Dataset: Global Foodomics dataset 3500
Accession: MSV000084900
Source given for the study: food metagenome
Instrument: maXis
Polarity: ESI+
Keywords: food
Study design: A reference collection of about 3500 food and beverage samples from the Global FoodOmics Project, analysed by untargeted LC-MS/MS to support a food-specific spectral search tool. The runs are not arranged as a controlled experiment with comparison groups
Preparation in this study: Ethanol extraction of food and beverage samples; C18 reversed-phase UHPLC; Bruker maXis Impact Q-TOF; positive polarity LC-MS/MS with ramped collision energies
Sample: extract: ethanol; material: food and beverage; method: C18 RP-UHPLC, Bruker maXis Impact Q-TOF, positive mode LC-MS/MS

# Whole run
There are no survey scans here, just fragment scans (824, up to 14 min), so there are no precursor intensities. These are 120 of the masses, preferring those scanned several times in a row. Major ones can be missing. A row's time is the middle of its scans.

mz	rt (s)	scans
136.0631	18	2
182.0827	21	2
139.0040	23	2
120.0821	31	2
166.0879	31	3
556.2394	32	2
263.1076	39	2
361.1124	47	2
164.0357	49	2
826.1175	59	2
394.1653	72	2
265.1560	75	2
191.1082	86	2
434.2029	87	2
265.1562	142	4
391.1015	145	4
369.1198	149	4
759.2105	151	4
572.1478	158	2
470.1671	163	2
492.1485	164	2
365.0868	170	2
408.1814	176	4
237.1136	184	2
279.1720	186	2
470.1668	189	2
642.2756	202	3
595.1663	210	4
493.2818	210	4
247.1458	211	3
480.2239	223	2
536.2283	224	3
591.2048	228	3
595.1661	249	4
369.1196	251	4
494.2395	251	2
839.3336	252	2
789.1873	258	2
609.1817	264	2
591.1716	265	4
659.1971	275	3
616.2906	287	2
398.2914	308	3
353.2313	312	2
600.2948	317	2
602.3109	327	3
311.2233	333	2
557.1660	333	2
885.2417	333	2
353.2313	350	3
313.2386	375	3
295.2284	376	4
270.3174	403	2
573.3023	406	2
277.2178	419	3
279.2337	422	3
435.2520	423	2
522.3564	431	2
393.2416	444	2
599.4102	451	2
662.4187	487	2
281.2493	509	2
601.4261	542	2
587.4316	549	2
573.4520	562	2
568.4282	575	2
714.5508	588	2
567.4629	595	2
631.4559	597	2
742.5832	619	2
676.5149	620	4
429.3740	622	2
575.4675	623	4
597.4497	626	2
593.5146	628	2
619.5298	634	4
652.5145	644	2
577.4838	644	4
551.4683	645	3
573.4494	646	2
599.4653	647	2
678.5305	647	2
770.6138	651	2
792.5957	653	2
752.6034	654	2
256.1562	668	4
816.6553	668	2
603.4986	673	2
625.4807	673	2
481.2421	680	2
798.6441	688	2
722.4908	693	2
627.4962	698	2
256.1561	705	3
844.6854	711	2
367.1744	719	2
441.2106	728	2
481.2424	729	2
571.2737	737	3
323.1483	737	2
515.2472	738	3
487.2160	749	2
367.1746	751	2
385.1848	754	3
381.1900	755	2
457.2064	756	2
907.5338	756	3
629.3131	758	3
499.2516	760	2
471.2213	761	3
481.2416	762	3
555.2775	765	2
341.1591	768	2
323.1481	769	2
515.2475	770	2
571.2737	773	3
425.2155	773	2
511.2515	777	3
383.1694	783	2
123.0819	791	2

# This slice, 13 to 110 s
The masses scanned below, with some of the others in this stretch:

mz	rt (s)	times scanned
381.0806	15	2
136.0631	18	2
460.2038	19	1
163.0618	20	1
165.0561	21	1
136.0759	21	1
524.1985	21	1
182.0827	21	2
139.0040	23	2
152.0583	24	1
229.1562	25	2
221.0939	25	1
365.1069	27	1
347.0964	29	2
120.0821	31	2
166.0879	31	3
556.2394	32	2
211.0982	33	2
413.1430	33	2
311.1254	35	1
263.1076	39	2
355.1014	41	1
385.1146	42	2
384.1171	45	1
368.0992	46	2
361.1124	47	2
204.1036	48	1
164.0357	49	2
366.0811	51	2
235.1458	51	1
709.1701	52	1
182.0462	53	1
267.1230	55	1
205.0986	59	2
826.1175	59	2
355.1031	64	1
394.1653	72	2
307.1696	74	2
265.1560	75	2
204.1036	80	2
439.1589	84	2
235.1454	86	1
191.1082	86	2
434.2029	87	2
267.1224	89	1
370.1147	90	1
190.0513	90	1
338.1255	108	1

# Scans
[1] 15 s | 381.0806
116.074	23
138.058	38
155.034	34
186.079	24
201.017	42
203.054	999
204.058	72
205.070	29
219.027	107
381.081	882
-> Likely formula C15H18O10 ([M+Na]+, ion C15H18NaO10+). This scan alone may not settle the call.
Peak formulas, by exact mass: 201.017 = C9H6NaO4+ | 203.054 = C6H12NaO6+ | 219.027 = C9H8NaO5+ | 381.081 = precursor

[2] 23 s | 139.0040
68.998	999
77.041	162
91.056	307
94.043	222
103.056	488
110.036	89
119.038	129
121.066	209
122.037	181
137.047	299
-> Ion formula C6H3O4+; adduct and structure open. This scan alone may not settle the call. Some main peaks are unassigned, so the spectrum may be mixed.

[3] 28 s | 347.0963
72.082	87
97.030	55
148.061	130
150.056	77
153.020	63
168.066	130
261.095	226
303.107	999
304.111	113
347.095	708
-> Likely formula C12H20O10 ([M+Na]+, ion C12H20NaO10+). This scan alone may not settle the call.
Peak formulas, by exact mass: 97.030 = C5H5O2+ | 153.020 = C7H5O4+ | 261.095 = C9H18NaO7+ (loss of C3H2O3) | 303.107 = C11H20NaO8+ (loss of CO2) | 347.095 = precursor

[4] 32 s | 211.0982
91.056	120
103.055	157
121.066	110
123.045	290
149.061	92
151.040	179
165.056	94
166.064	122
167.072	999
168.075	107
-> Ion formula C11H15O4+; adduct and structure open.
Ranked candidates for C11H14O4 [M+H]+: 3-(4-hydroxy-3,5-dimethoxyphenyl)propanal, COc1cc(CCC=O)cc(OC)c1O 10% | other 90%
Peak formulas, by exact mass: 91.056 = C7H7+ | 103.055 = C8H7+ | 121.066 = C8H9O+ (loss of C3H6O3) | 123.045 = C7H7O2+ (loss of C4H8O2) | 149.061 = C9H9O2+ (loss of C2H6O2) | 151.040 = C8H7O3+ (loss of C3H8O) | 165.056 = C9H9O3+ (loss of C2H6O) | 167.072 = C9H11O3+ (loss of C2H4O)

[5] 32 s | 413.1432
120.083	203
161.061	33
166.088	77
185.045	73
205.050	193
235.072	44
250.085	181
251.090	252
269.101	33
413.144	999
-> Precursor loses C6H10O5 to 251.090. By mass alone: 120.083 C8H10N+. Often a marker: 120.083 (phenylalanine immonium); isomers are possible.

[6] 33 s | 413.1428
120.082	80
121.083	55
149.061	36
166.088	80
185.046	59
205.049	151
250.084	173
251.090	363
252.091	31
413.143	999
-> Precursor loses C6H10O5 to 251.090.

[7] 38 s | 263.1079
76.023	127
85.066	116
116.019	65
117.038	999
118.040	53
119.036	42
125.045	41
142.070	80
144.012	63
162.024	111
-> Likely formula C10H18N2O4S ([M+H]+, ion C10H19N2O4S+). Likely class: Carboxylic acids and derivatives.
Peak formulas, by exact mass: 76.023 = C2H6NS+ | 85.066 = C5H9O+ | 116.019 = C4H6NOS+ | 117.038 = C5H9OS+ | 119.036 = C4H7O4+ | 142.070 = C7H12NS+ | 144.012 = C5H6NO2S+ | 162.024 = C5H8NO3S+

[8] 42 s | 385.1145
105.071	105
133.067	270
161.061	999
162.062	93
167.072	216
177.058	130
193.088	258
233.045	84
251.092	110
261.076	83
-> Likely formula C17H20O10 ([M+H]+, ion C17H21O10+).
Peak formulas, by exact mass: 105.071 = C8H9+ | 133.067 = C9H9O+ | 161.061 = C10H9O2+ | 167.072 = C9H11O3+ | 177.058 = C10H9O3+ | 193.088 = C11H13O3+ | 233.045 = C12H9O5+ | 251.092 = C13H15O5+ | 261.076 = C14H13O5+

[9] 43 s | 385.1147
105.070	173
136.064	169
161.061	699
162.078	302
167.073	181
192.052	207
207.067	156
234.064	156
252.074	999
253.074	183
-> Ion formula C17H21O10+; adduct and structure open. This scan alone may not settle the call. Some main peaks are unassigned, so the spectrum may be mixed.

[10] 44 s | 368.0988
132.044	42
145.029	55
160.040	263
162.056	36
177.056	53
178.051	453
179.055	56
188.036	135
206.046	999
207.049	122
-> Likely formula C16H17NO9 ([M+H]+, ion C16H18NO9+).
Ranked candidates for C16H17NO9 [M+H]+: Xanthurenate-8-O-glucoside, O=C(O)c1cc(O)c2cccc(OC3OC(CO)C(O)C(O)C3O)c2n1 16% | other 84%
Peak formulas, by exact mass: 132.044 = C8H6NO+ | 145.029 = C9H5O2+ | 160.040 = C9H6NO2+ | 177.056 = C10H9O3+ | 178.051 = C9H8NO3+ | 188.036 = C10H6NO3+ | 206.046 = C10H8NO4+

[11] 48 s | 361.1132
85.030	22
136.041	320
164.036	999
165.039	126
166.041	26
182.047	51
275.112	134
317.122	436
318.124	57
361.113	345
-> Ion formula C13H22NaO10+; adduct and structure open. This scan alone may not settle the call. Some main peaks are unassigned, so the spectrum may be mixed.

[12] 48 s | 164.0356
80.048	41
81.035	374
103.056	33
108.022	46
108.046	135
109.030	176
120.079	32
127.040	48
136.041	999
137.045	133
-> Ion formula C8H6NO3+; adduct and structure open.
Ranked candidates for C8H5NO3 [M+H]+: 6-hydroxy-1,3-benzoxazole-2-carbaldehyde, O=Cc1nc2ccc(O)cc2o1 24% | 5-hydroxy-1,3-benzoxazole-2-carbaldehyde, O=Cc1nc2cc(O)ccc2o1 12% | other 64%
Peak formulas, by exact mass: 81.035 = C5H5O+ (loss of C3HNO2) | 108.046 = C6H6NO+ (loss of C2O2) | 109.030 = C6H5O2+ (loss of C2HNO) | 136.041 = C7H6NO2+ (loss of CO)

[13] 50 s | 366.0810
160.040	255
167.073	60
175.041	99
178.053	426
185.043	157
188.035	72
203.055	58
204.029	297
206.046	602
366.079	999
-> Formula candidates: C20H16NO4S+ 0.51. Under C20H16NO4S+: assigned ions: 206.046 C10H8NO4+, 204.029 C10H6NO4+, 203.055 C12H11OS+, 188.035 C10H6NO3+, 185.043 C12H9S+, 178.053 C9H8NO3+, 175.041 C10H7O3+, 160.040 C9H6NO2+.

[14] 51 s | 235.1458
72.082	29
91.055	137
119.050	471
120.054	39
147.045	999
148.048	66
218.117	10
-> [M+H]+, C13H18N2O2, NCCCCNC(=O)C=Cc1ccc(O)cc1, Coumaroyl putrescin [level 2]. Belongs to Phenylpropanoids and polyketides / Cinnamic acids and derivatives.
Peak formulas, by exact mass: 91.055 = C7H7+ benzyl/tropylium | 119.050 = C8H7O+ (piece *C=Cc1ccc(O)cc1) | 147.045 = C9H7O2+ coumaroyl acylium | 218.117 = C13H16NO2+ (loss of NH3)

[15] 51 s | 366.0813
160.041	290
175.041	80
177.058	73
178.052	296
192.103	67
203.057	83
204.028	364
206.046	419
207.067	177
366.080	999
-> Precursor loses C6H10O5 to 204.028. Formula candidates: C14H17NNaO9+ 0.58; C16H16NO9+ 0.17. Top candidate: [M+Na]+ of C14H17NO9. Under C14H17NNaO9+: fragments: 207.067 C11H11O4+, 204.028 C8H7NNaO4+, 203.057 C8H11O6+, 178.052 C9H8NO3+, 175.041 C10H7O3+, 160.041 C9H6NO2+.

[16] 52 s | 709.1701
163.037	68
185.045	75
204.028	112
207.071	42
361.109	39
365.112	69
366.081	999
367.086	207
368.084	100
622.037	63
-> Best ion formula, uncertain: C28H34N2NaO18+.
Peak formulas, by exact mass: 204.028 = C8H7NNaO4+

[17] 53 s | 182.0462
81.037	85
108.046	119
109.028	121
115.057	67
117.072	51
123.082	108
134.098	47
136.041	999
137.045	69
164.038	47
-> Likely formula C8H7NO4 ([M+H]+, ion C8H8NO4+).
Peak formulas, by exact mass: 108.046 = C6H6NO+ (loss of C2H2O3) | 109.028 = C6H5O2+ (loss of C2H3NO2) | 136.041 = C7H6NO2+ (loss of CH2O2) | 164.038 = C8H6NO3+ (loss of H2O)

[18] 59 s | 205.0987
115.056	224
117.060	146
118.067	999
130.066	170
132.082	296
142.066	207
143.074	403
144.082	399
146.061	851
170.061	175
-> Tryptophan, C11H12N2O2, [M+H]+, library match (level 2). SMILES OC(=O)C(N)Cc1c[nH]c2ccccc12. Compound class: Organoheterocyclic compounds / Indoles and derivatives.
Peak formulas, by exact mass: 115.056 = C9H7+ (loss of C2H6N2O2) | 118.067 = C8H8N+ (piece *c1c[nH]c2ccccc12) | 130.066 = C9H8N+ indolylmethyl (quinolinium) | 132.082 = C9H10N+ (piece *Cc1c[nH]c2ccccc12) | 142.066 = C10H8N+ (loss of CH5NO2) | 144.082 = C10H10N+ (loss of CH3NO2) | 146.061 = C9H8NO+ (loss of C2H5NO) | 170.061 = C11H8NO+ (loss of H2O + NH3)

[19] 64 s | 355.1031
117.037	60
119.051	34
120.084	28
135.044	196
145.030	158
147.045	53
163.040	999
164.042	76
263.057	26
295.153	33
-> C16H18O9, seen as [M+H]+. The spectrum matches Chlorogenic Acid, O=C(C=Cc1ccc(O)c(O)c1)OC1CC(O)(C(=O)O)CC(O)C1O (MSI level 2). The isomer Cryptochlorogenic acid (O=C(C=Cc1ccc(O)c(O)c1)OC1C(O)CC(O)(C(=O)O)CC1O) fits about as well. Belongs to Organic oxygen compounds / Organooxygen compounds.
Peak formulas, by exact mass: 135.044 = C8H7O2+ | 145.030 = C9H5O2+ | 163.040 = C9H7O3+

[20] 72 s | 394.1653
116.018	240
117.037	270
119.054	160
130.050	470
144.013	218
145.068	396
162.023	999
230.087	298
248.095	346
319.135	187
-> Likely formula C15H27N3O7S ([M+H]+, ion C15H28N3O7S+). Likely class: Carboxylic acids and derivatives.
Ranked candidates for C15H27N3O7S [M+H]+: NC(CCC(=O)NC(CSCCCCCO)C(=O)NCC(=O)O)C(=O)O 28% | CCCC(O)CSCC(NC(=O)CCC(N)C(=O)O)C(=O)NCC(=O)O 6% | CC(C)(CCO)SCC(NC(=O)CCC(N)C(=O)O)C(=O)NCC(=O)O 4% | other 62%
Peak formulas, by exact mass: 116.018 = C4H6NOS+ | 119.054 = C5H11OS+ | 130.050 = C5H8NO3+ | 144.013 = C5H6NO2S+ | 162.023 = C5H8NO3S+ | 230.087 = C10H16NO3S+ | 319.135 = C13H23N2O5S+ (loss of C2H5NO2)

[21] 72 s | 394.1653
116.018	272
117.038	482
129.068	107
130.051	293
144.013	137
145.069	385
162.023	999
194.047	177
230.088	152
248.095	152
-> [M+H]+ of C15H27N3O7S; a weak lead is NC(CCC(=O)NC(CSCCCCCO)C(=O)NCC(=O)O)C(=O)O or something close to it. Likely class: Carboxylic acids and derivatives.
Ranked candidates for C15H27N3O7S [M+H]+: NC(CCC(=O)NC(CSCCCCCO)C(=O)NCC(=O)O)C(=O)O 28% | CCCC(O)CSCC(NC(=O)CCC(N)C(=O)O)C(=O)NCC(=O)O 14% | CC(C)(CCO)SCC(NC(=O)CCC(N)C(=O)O)C(=O)NCC(=O)O 4% | other 54%
Peak formulas, by exact mass: 116.018 = C4H6NOS+ | 117.038 = C5H9OS+ | 129.068 = C5H9N2O2+ | 130.051 = C5H8NO3+ | 144.013 = C5H6NO2S+ | 145.069 = C7H13OS+ | 162.023 = C5H8NO3S+ | 194.047 = C9H8NO4+ | 230.088 = C10H16NO3S+

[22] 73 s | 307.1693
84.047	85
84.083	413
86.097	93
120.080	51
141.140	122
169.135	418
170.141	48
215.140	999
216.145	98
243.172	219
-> By mass alone: 141.140 C8H17N2+, 86.097 C5H12N+, 84.083 C5H10N+. Often a marker: 84.083 (lysine or pipecolate immonium); isomers are possible. Formula candidates: C13H27N2O4S+ 0.20.

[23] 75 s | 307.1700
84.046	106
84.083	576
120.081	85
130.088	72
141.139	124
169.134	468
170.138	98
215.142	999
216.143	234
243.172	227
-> By mass alone: 141.139 C8H17N2+, 84.083 C5H10N+, 84.046 C4H6NO+. Often a marker: 84.083 (lysine or pipecolate immonium); isomers are possible. Formula candidates: C13H27N2O4S+ 0.33.

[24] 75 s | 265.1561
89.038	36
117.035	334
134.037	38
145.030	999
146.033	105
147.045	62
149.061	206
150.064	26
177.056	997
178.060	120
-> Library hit: Feruloylputrescine; C14H20N2O3; [M+H]+; NCCCCNC(=O)C=Cc1ccc(O)c(OC)c1. Belongs to Phenylpropanoids and polyketides / Cinnamic acids and derivatives.
Peak formulas, by exact mass: 89.038 = C7H5+ | 117.035 = C8H5O+ | 145.030 = C9H5O2+ | 149.061 = C9H9O2+ (piece *C=Cc1ccc(O)c(OC)c1) | 177.056 = C10H9O3+ feruloyl acylium

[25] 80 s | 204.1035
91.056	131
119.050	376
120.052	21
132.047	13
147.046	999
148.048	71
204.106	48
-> Ion formula C12H14NO2+; adduct and structure open.
Peak formulas, by exact mass: 91.056 = C7H7+ | 119.050 = C8H7O+ (loss of C4H7NO) | 147.046 = C9H7O2+ (loss of C3H7N) | 204.106 = precursor

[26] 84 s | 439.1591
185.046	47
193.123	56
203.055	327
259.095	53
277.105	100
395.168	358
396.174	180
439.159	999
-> Best ion formula, uncertain: C19H28NaO10+.
Peak formulas, by exact mass: 185.046 = C8H9O5+ | 203.055 = C6H12NaO6+ | 259.095 = C13H16NaO4+ | 277.105 = C13H18NaO5+ | 395.168 = C18H28NaO8+ (loss of CO2) | 439.159 = precursor

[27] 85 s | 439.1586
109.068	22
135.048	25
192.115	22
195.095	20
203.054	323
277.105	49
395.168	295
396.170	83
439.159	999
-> Best ion formula, uncertain: C19H28NaO10+.
Peak formulas, by exact mass: 109.068 = C7H9O+ | 203.054 = C6H12NaO6+ | 277.105 = C13H18NaO5+ | 395.168 = C18H28NaO8+ (loss of CO2) | 439.159 = precursor

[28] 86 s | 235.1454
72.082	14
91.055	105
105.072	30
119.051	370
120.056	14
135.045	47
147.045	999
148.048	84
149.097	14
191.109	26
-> Tentatively Coumaroyl putrescin, NCCCCNC(=O)C=Cc1ccc(O)cc1 (C13H18N2O2, [M+H]+). Likely class: Cinnamic acids and derivatives.
Ranked candidates for C13H18N2O2 [M+H]+: Coumaroyl putrescin, NCCCCNC(=O)C=Cc1ccc(O)cc1 57% | other 43%
Peak formulas, by exact mass: 91.055 = C7H7+ | 119.051 = C8H7O+ | 135.045 = C8H7O2+ | 147.045 = C9H7O2+ (loss of C4H12N2)

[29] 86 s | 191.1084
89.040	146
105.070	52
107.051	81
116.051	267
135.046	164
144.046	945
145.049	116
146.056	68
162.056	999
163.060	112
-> Precursor loses C4H8 to 135.046. By mass alone: 116.051 C8H6N+.

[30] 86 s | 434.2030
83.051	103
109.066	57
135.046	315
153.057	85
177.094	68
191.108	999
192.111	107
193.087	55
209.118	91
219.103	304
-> Likely formula C19H28O10 ([M+NH4]+, ion C19H32NO10+).
Peak formulas, by exact mass: 83.051 = C5H7O+ | 109.066 = C7H9O+ | 135.046 = C8H7O2+ | 153.057 = C8H9O3+ | 177.094 = C11H13O2+ | 191.108 = C12H15O2+ | 193.087 = C11H13O3+ | 209.118 = C12H17O3+ | 219.103 = C13H15O3+

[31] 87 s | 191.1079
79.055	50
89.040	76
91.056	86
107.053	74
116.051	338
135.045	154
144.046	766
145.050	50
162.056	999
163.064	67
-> Best ion formula, uncertain: C12H15O2+. The call may need more than this one scan. Some main peaks are unassigned, so the spectrum may be mixed.

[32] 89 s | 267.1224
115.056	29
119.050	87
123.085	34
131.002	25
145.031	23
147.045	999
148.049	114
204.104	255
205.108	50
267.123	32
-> No annotation.

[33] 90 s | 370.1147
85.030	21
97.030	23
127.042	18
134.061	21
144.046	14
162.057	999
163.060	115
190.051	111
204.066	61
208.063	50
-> Likely formula C16H19NO9 ([M+H]+, ion C16H20NO9+).
Peak formulas, by exact mass: 162.057 = C9H8NO2+ | 190.051 = C10H8NO3+ | 204.066 = C11H10NO3+ | 208.063 = C10H10NO4+

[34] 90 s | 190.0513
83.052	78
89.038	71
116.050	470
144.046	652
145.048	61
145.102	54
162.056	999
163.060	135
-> Ion formula C10H8NO3+; adduct and structure open. Likely class: Quinolines and derivatives. Possibly formed in the source.
Peak formulas, by exact mass: 89.038 = C7H5+ | 116.050 = C8H6N+ (loss of C2H2O3) | 144.046 = C9H6NO+ (loss of CH2O2) | 162.056 = C9H8NO2+ (loss of CO)

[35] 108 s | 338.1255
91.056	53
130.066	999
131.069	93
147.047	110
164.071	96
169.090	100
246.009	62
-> Likely formula C16H19NO7 ([M+H]+, ion C16H20NO7+).
Ranked candidates for C16H19NO7 [M+H]+: Iaa-glucose, O=C(Cc1c[nH]c2ccccc12)OC1OC(CO)C(O)C(O)C1O 18% | 1-DL-(Indole-3-acetyl)-myo-inositol, O=C(Cc1c[nH]c2ccccc12)OC1C(O)C(O)C(O)C(O)C1O 6% | other 76%
Peak formulas, by exact mass: 91.056 = C7H7+ | 130.066 = C9H8N+ | 147.047 = C9H7O2+ | 164.071 = C9H10NO2+

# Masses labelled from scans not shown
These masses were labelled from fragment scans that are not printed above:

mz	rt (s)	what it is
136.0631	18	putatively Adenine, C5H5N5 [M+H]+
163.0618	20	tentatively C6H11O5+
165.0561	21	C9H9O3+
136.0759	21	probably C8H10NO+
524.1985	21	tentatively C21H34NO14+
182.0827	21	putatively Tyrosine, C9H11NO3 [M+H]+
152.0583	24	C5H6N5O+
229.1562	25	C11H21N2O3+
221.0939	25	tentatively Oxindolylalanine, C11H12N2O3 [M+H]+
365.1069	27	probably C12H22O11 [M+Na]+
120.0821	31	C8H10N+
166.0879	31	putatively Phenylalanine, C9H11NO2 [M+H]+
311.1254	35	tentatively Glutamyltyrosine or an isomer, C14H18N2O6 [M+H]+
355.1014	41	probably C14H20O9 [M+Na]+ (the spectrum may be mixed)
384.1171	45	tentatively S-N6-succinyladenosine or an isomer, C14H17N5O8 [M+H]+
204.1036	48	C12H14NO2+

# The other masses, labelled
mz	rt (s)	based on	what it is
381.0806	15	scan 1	probably C15H18O10 [M+Na]+
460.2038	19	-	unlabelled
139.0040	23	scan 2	probably C6H3O4+ (the spectrum may be mixed)
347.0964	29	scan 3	probably C12H20O10 [M+Na]+
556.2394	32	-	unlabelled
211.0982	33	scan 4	C11H15O4+
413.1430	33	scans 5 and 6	unlabelled
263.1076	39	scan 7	probably C10H18N2O4S [M+H]+
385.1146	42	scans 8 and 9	probably C17H20O10 [M+H]+
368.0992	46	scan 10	probably C16H17NO9 [M+H]+
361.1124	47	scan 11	probably C13H22NaO10+ (the spectrum may be mixed)
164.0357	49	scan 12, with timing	probably [M+H-H2O]+ of the molecule that gives 182.0462 (C8H7NO4)
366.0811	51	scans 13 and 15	unlabelled
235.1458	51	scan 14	putatively Coumaroyl putrescin, C13H18N2O2 [M+H]+
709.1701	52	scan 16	tentatively C28H34N2NaO18+
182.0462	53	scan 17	probably C8H7NO4 [M+H]+
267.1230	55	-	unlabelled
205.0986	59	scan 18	putatively Tryptophan, C11H12N2O2 [M+H]+
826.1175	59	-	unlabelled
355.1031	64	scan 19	putatively Chlorogenic Acid or an isomer, C16H18O9 [M+H]+
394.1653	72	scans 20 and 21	tentatively NC(CCC(=O)NC(CSCCCCCO)C(=O)NCC(=O)O)C(=O)O or an isomer, C15H27N3O7S [M+H]+
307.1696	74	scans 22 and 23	unlabelled
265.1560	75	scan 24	putatively Feruloylputrescine, C14H20N2O3 [M+H]+
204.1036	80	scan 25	C12H14NO2+
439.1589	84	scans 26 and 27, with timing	probably [M+Na]+ of the molecule that gives 434.2029 (C19H28O10)
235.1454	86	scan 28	tentatively Coumaroyl putrescin, C13H18N2O2 [M+H]+
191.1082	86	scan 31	tentatively C12H15O2+ (the spectrum may be mixed)
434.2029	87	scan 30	probably C19H28O10 [M+NH4]+
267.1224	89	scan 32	unlabelled
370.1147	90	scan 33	probably C16H19NO9 [M+H]+
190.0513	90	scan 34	C10H8NO3+
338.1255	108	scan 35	probably C16H19NO7 [M+H]+

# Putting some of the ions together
- At 53 s, 2 masses probably come from one molecule, C8H7NO4: 182.0462 [M+H]+ and 164.0357 [M+H-H2O]+.
- At 87 s, 2 masses probably come from one molecule, C19H28O10: 434.2029 [M+NH4]+ and 439.1589 [M+Na]+.